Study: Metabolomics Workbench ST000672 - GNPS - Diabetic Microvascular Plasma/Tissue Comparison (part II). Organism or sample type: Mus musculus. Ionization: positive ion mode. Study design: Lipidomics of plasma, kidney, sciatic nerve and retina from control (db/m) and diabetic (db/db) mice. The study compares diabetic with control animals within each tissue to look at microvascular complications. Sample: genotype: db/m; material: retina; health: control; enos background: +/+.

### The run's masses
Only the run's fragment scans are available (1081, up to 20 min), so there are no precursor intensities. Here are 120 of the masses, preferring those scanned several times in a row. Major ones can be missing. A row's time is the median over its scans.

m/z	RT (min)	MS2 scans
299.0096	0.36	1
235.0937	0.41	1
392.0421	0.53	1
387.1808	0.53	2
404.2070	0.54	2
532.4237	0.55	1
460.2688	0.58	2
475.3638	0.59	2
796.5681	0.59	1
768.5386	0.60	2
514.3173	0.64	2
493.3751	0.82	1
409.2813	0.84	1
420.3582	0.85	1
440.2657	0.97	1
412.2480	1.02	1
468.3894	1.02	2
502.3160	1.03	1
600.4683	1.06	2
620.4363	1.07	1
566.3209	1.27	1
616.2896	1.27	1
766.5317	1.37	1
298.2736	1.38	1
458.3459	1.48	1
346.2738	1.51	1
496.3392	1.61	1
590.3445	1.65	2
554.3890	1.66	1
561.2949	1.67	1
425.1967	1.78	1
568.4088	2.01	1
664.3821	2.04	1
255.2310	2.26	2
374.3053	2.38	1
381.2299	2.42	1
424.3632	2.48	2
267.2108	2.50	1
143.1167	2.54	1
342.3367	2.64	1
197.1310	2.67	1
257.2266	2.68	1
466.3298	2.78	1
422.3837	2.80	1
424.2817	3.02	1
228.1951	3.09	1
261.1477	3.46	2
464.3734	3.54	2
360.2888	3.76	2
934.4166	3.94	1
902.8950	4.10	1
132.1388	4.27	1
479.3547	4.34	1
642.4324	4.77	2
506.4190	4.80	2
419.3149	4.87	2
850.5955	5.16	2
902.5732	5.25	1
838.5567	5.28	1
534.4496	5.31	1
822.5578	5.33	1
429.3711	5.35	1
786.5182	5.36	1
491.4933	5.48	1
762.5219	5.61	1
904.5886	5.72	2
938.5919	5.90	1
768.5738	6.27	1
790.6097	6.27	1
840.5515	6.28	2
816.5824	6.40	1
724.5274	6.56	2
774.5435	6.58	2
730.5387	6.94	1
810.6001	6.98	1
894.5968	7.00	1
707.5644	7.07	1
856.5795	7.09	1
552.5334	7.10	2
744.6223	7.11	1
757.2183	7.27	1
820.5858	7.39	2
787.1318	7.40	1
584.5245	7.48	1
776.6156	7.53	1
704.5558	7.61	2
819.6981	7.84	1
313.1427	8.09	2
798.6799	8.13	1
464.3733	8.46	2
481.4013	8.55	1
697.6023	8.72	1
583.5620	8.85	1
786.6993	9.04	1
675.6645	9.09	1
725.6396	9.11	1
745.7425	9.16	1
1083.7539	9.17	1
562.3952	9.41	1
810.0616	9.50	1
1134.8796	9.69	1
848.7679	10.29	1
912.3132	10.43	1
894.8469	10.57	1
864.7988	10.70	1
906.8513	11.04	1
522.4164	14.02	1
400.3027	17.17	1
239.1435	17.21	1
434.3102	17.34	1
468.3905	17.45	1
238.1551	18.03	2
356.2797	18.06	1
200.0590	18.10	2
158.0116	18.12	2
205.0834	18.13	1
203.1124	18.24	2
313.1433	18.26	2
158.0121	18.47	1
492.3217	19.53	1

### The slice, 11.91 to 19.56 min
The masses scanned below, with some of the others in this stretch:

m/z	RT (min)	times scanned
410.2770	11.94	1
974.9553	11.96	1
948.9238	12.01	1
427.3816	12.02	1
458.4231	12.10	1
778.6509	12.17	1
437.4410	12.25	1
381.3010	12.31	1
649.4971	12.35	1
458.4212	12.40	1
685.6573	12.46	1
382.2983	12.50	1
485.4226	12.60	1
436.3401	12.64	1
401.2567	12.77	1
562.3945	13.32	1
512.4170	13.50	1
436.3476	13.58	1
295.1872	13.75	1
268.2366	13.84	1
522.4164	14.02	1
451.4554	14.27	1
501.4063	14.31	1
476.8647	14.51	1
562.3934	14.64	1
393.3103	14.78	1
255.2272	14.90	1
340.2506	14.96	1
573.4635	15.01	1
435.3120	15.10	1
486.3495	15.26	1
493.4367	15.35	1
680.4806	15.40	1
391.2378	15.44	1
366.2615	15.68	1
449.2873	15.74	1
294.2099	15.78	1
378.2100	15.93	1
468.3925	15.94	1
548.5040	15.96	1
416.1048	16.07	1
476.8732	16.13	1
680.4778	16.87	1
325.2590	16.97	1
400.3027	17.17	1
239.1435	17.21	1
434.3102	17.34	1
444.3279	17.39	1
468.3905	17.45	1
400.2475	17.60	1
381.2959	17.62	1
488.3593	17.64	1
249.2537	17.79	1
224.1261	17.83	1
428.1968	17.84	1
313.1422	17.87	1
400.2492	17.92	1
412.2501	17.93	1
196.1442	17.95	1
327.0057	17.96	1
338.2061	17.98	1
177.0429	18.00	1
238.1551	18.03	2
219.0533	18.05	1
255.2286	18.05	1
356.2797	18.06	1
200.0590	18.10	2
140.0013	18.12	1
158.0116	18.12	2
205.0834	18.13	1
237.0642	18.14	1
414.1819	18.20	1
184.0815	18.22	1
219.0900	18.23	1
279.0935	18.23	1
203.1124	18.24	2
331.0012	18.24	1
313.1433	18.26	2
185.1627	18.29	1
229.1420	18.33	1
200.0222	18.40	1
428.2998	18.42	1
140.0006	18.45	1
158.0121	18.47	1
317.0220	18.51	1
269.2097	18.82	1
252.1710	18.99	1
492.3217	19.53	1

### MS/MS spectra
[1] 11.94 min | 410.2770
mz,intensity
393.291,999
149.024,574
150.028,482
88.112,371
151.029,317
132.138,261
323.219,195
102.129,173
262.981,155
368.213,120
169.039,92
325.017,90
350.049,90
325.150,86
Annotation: Small ions: 132.138 C7H18NO+, 102.129 C6H16N+, 88.112 C5H14N+. No formula scored well. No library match.

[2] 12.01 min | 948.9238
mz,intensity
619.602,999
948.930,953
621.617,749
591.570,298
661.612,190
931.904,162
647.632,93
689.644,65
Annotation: Ion formula probably C61H122NO5+.
Peaks: m/z 591.570 C39H75O3+ | m/z 619.602 C41H79O3+ | m/z 621.617 C41H81O3+ | m/z 647.632 C43H83O3+ | m/z 931.904 C61H119O5+ (NH3 lost) | m/z 948.930 C61H122NO5+ precursor

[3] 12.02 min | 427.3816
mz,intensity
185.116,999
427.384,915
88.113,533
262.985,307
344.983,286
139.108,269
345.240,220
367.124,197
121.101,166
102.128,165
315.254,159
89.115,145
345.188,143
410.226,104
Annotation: Small ions: 121.101 C9H13+, 102.128 C6H16N+, 88.113 C5H14N+. No formula scored well. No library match.

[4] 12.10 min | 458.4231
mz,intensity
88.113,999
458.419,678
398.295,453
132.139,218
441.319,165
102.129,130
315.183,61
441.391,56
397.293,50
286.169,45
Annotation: Small ions: 132.139 C7H18NO+, 88.113 C5H14N+. No formula scored well. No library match.

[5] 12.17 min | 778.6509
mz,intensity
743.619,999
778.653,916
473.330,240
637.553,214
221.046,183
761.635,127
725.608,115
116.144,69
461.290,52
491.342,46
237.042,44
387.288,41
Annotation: Neutral losses: H2O + NH3 to 743.619. Small ions: 116.144 C7H18N+. No formula scored well. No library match.

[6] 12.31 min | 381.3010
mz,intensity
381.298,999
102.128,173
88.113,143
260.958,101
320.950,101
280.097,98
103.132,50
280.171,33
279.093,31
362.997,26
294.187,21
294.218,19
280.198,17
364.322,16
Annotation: Small ions: 102.128 C6H16N+, 88.113 C5H14N+. No formula scored well. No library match.

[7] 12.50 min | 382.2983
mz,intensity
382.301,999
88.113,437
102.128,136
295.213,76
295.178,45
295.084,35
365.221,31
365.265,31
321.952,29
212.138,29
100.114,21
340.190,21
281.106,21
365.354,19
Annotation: Small ions: 102.128 C6H16N+, 88.113 C5H14N+. No formula scored well. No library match.

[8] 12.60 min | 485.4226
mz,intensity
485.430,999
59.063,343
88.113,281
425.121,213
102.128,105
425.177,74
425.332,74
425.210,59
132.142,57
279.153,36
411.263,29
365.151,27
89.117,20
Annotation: Small ions: 102.128 C6H16N+, 88.113 C5H14N+. No formula scored well. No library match.

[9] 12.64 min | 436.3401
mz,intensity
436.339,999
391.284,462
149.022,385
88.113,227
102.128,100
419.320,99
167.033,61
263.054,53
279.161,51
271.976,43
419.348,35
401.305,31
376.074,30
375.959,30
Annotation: Ion formula probably C26H46NO4+. A better scan would help confirm this. Confidence 0.74.
Peaks: m/z 149.022 C8H5O3+ | m/z 167.033 C8H7O4+ | m/z 391.284 C24H39O4+ (C2H7N lost) | m/z 401.305 C26H41O3+ (H2O + NH3 lost) | m/z 436.339 C26H46NO4+ precursor

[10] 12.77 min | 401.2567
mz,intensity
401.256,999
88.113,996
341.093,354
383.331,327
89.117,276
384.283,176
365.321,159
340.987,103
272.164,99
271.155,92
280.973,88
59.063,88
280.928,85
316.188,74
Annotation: Small ions: 88.113 C5H14N+. No formula scored well. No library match.

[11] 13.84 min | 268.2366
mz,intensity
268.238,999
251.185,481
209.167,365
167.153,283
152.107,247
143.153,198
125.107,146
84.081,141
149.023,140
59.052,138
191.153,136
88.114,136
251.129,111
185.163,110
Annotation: Small ions: 125.107 C7H13N2+. No formula scored well. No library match.

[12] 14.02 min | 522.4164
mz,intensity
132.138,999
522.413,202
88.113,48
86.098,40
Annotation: Small ions: 132.138 C7H18NO+. Candidate ion formulas, none certain: C31H56NO5+ 0.34. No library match.

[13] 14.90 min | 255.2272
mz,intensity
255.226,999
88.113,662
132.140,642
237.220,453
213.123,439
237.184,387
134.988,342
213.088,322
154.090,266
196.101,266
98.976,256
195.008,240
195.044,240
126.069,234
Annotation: No formula scored well. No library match.

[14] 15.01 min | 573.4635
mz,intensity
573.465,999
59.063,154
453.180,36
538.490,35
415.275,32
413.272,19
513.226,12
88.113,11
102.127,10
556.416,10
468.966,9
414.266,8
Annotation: Small ions: 102.127 C6H16N+, 88.113 C5H14N+. No formula scored well. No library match.

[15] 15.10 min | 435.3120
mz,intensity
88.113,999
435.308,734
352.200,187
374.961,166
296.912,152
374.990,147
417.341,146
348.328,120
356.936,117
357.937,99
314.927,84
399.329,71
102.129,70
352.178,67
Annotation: Small ions: 102.129 C6H16N+, 88.113 C5H14N+. No formula scored well. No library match.

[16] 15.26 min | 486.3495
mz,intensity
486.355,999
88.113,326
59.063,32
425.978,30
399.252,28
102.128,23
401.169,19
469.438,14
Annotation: Small ions: 102.128 C6H16N+, 88.113 C5H14N+. No formula scored well. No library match.

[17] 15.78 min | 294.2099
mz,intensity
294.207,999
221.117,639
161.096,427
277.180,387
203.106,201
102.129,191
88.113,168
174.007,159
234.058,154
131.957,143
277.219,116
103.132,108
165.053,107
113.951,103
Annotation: Small ions: 102.129 C6H16N+. No formula scored well. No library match.

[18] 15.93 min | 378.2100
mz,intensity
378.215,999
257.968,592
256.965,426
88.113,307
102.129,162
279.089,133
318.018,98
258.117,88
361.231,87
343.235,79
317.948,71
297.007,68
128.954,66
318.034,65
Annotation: Small ions: 102.129 C6H16N+, 88.113 C5H14N+. No formula scored well. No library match.

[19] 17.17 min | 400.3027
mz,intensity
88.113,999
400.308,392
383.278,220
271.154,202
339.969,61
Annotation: Ion formula C22H42NO5+; adduct and structure open. Confidence 0.98.
Peaks: m/z 271.154 C14H23O5+ | m/z 383.278 C22H39O5+ (NH3 lost) | m/z 400.308 C22H42NO5+ precursor

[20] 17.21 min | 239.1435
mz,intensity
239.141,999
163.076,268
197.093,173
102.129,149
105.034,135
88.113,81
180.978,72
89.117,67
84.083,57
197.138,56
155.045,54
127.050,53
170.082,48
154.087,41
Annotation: Small ions: 102.129 C6H16N+. No formula scored well. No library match.

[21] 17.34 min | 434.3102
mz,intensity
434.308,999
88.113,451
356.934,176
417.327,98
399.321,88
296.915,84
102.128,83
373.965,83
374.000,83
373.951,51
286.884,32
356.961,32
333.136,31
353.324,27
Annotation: Small ions: 102.128 C6H16N+, 88.113 C5H14N+. No formula scored well. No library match.

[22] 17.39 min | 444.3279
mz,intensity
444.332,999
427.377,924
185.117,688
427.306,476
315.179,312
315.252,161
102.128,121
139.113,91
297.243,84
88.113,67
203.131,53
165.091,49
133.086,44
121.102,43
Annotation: Small ions: 139.113 C9H15O+, 102.128 C6H16N+, 88.113 C5H14N+. No formula scored well. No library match.

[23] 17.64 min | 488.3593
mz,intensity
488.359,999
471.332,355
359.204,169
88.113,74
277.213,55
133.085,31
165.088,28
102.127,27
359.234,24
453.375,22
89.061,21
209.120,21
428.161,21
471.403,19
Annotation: Neutral losses: NH3 to 471.332. Small ions: 102.127 C6H16N+, 88.113 C5H14N+. No formula scored well. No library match.

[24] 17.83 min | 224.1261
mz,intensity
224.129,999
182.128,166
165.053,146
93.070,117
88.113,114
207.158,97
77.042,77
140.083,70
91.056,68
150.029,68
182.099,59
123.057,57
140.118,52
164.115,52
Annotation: Neutral losses: C3H9N to 165.053. Small ions: 88.113 C5H14N+. No formula scored well. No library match.

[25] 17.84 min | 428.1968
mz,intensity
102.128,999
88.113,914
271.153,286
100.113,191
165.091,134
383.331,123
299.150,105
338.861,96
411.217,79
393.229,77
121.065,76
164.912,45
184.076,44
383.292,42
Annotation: Small ions: 102.128 C6H16N+, 100.113 C6H14N+, 88.113 C5H14N+. No formula scored well. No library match.

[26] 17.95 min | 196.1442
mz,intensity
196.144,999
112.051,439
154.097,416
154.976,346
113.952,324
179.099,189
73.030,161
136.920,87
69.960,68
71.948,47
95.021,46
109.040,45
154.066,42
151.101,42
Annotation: Ion formula probably C10H18N3O+. This ion alone may not settle the call.

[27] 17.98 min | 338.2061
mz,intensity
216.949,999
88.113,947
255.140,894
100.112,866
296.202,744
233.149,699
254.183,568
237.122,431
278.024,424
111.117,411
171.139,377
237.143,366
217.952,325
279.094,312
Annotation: Small ions: 111.117 C8H15+, 100.112 C6H14N+, 88.113 C5H14N+. No formula scored well. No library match.

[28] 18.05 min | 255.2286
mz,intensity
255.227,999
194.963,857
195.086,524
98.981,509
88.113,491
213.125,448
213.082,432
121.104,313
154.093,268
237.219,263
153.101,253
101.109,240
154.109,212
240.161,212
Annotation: Neutral losses: H2O to 237.219. No formula scored well. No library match.

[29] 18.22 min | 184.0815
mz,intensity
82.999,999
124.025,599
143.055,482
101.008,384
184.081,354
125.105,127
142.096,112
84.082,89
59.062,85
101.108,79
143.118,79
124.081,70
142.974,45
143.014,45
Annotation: Small ions: 84.082 C5H10N+. No formula scored well. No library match.

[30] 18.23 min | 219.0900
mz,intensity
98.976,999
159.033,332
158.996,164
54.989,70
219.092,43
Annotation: Reads as metal adduct ion. Confidence 0.71.

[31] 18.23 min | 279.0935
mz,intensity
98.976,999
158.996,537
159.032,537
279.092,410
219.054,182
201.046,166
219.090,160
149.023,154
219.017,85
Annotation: Ion formula C18H16OP+; adduct and structure open. Some main peaks are unassigned, so the spectrum may be mixed.

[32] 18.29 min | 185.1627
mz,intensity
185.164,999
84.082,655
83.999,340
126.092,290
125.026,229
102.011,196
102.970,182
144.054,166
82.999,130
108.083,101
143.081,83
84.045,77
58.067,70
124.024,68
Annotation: Ion formula probably C10H21N2O+.

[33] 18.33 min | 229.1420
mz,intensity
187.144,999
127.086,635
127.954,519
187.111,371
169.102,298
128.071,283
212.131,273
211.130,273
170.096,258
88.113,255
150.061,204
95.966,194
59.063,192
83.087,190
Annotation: Ion formula probably C12H21O4+. This spectrum alone may not be enough to confirm it.

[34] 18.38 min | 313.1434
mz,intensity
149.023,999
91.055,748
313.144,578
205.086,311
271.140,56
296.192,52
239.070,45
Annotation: [M+H]+ of C19H20O4; probably Benzyl butyl phthalate, CCCCOC(=O)c1ccccc1C(=O)OCc1ccccc1 or a near isomer. Confidence 0.79. Class: Benzene and substituted derivatives.
Structure candidates for C19H20O4 [M+H]+, most likely first: Benzyl butyl phthalate, CCCCOC(=O)c1ccccc1C(=O)OCc1ccccc1 44% | none of these 56%
Peaks: m/z 91.055 C7H7+ | m/z 149.023 C8H5O3+ | m/z 205.086 C12H13O3+ | m/z 239.070 C15H11O3+ (C4H10O lost) | m/z 313.144 C19H21O4+ precursor

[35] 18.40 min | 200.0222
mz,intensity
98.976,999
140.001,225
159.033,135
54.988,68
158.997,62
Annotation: Reads as calcium adduct ion (CaC6H10NO4+). Confidence 0.80.

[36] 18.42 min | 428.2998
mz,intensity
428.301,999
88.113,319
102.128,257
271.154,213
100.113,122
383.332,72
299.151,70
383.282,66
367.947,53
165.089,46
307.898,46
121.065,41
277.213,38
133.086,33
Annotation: Candidate ion formulas, none certain: C23H42NO6+ 0.75. Assuming C23H42NO6+: peaks explained: 383.282 C22H39O5+, 299.151 C15H23O6+, 271.154 C14H23O5+, 121.065 C8H9O+. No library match.

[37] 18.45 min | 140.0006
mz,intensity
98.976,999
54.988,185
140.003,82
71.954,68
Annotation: Reads as inorganic or metal-containing ion. Confidence 0.80.

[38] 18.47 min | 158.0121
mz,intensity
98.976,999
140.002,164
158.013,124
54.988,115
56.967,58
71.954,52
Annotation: Reads as inorganic or metal-containing ion. Confidence 0.80.

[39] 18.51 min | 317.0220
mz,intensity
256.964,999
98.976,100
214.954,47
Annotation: Reads as inorganic or metal-containing ion. Confidence 0.80.

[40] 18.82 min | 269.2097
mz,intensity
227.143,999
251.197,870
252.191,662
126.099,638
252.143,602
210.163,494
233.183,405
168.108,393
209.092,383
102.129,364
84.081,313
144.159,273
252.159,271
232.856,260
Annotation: Small ions: 102.129 C6H16N+. No formula scored well. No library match.

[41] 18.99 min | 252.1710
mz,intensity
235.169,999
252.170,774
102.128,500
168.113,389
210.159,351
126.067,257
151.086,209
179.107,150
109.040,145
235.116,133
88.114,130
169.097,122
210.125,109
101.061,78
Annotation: Neutral losses: C3H6 to 210.125. Small ions: 102.128 C6H16N+. Candidate ion formulas, none certain: C13H22N3O2+ 0.12. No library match.

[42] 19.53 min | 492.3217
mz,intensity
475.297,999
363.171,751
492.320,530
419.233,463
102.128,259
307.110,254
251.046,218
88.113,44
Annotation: Ion formula C28H47NO4P+; adduct and structure open. Confidence 0.94. Class: Organic phosphoric acids and derivatives.
Peaks: m/z 251.046 C12H12O4P+ | m/z 307.110 C16H20O4P+ | m/z 363.171 C20H28O4P+ | m/z 419.233 C24H36O4P+ (C4H11N lost) | m/z 475.297 C28H44O4P+ (NH3 lost) | m/z 492.320 C28H47NO4P+ precursor

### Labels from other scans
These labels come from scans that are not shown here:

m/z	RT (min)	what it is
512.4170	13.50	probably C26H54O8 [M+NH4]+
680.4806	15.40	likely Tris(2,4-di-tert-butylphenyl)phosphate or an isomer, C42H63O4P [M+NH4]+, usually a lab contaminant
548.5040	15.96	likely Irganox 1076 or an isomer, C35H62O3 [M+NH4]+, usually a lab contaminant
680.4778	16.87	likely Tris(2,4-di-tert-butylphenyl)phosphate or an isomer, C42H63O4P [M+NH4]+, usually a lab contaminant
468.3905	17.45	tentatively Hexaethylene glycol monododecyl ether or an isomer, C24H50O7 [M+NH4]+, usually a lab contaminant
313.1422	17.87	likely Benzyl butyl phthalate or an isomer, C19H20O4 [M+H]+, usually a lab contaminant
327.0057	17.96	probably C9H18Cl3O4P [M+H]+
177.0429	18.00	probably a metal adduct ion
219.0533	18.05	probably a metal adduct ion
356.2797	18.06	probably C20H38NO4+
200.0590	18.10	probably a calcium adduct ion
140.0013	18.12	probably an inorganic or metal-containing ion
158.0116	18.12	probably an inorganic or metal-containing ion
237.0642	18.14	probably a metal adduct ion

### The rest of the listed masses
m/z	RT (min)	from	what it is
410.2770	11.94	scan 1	unassigned
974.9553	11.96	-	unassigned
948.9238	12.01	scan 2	tentatively C61H122NO5+
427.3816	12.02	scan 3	unassigned
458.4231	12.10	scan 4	unassigned
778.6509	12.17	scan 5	unassigned
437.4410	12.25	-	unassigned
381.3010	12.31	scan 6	unassigned
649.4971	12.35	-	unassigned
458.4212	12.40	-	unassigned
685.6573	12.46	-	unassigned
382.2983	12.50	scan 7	unassigned
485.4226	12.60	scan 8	unassigned
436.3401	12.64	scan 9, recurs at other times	tentatively C26H46NO4+ (perhaps background, or a peak's tail)
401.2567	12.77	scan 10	unassigned
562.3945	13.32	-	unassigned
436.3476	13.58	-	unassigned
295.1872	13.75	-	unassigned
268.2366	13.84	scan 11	unassigned
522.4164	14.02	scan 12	unassigned
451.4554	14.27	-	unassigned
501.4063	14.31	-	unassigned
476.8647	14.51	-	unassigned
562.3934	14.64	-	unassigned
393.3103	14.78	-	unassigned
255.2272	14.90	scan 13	unassigned
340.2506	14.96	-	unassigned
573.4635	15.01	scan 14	unassigned
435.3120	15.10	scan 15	unassigned
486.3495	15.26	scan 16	unassigned
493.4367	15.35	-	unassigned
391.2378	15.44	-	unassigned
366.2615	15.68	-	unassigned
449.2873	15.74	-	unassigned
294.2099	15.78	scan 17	unassigned
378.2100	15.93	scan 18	unassigned
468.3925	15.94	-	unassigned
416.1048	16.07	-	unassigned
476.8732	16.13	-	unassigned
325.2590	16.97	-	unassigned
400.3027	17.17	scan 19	C22H42NO5+
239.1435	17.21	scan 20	unassigned
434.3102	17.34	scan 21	unassigned
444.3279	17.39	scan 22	unassigned
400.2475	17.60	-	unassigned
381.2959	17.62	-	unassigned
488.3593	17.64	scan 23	unassigned
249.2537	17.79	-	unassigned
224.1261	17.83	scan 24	unassigned
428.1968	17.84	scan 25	unassigned
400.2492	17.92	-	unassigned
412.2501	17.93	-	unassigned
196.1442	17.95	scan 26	tentatively C10H18N3O+
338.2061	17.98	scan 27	unassigned
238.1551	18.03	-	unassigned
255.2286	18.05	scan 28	unassigned
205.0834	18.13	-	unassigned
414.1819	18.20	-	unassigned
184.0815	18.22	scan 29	unassigned
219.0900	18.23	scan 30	probably a metal adduct ion
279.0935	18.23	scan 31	probably C18H16OP+ (the spectrum may be mixed)
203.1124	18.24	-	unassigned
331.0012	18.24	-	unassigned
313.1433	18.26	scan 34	likely Benzyl butyl phthalate or an isomer, C19H20O4 [M+H]+, usually a lab contaminant
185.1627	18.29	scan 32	tentatively C10H21N2O+
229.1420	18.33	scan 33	tentatively C12H21O4+
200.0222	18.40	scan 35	probably a calcium adduct ion
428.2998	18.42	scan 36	unassigned
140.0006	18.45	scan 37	probably an inorganic or metal-containing ion
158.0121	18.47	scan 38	probably an inorganic or metal-containing ion
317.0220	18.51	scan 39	probably an inorganic or metal-containing ion
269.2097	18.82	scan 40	unassigned
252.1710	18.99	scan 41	unassigned
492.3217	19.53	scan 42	C28H47NO4P+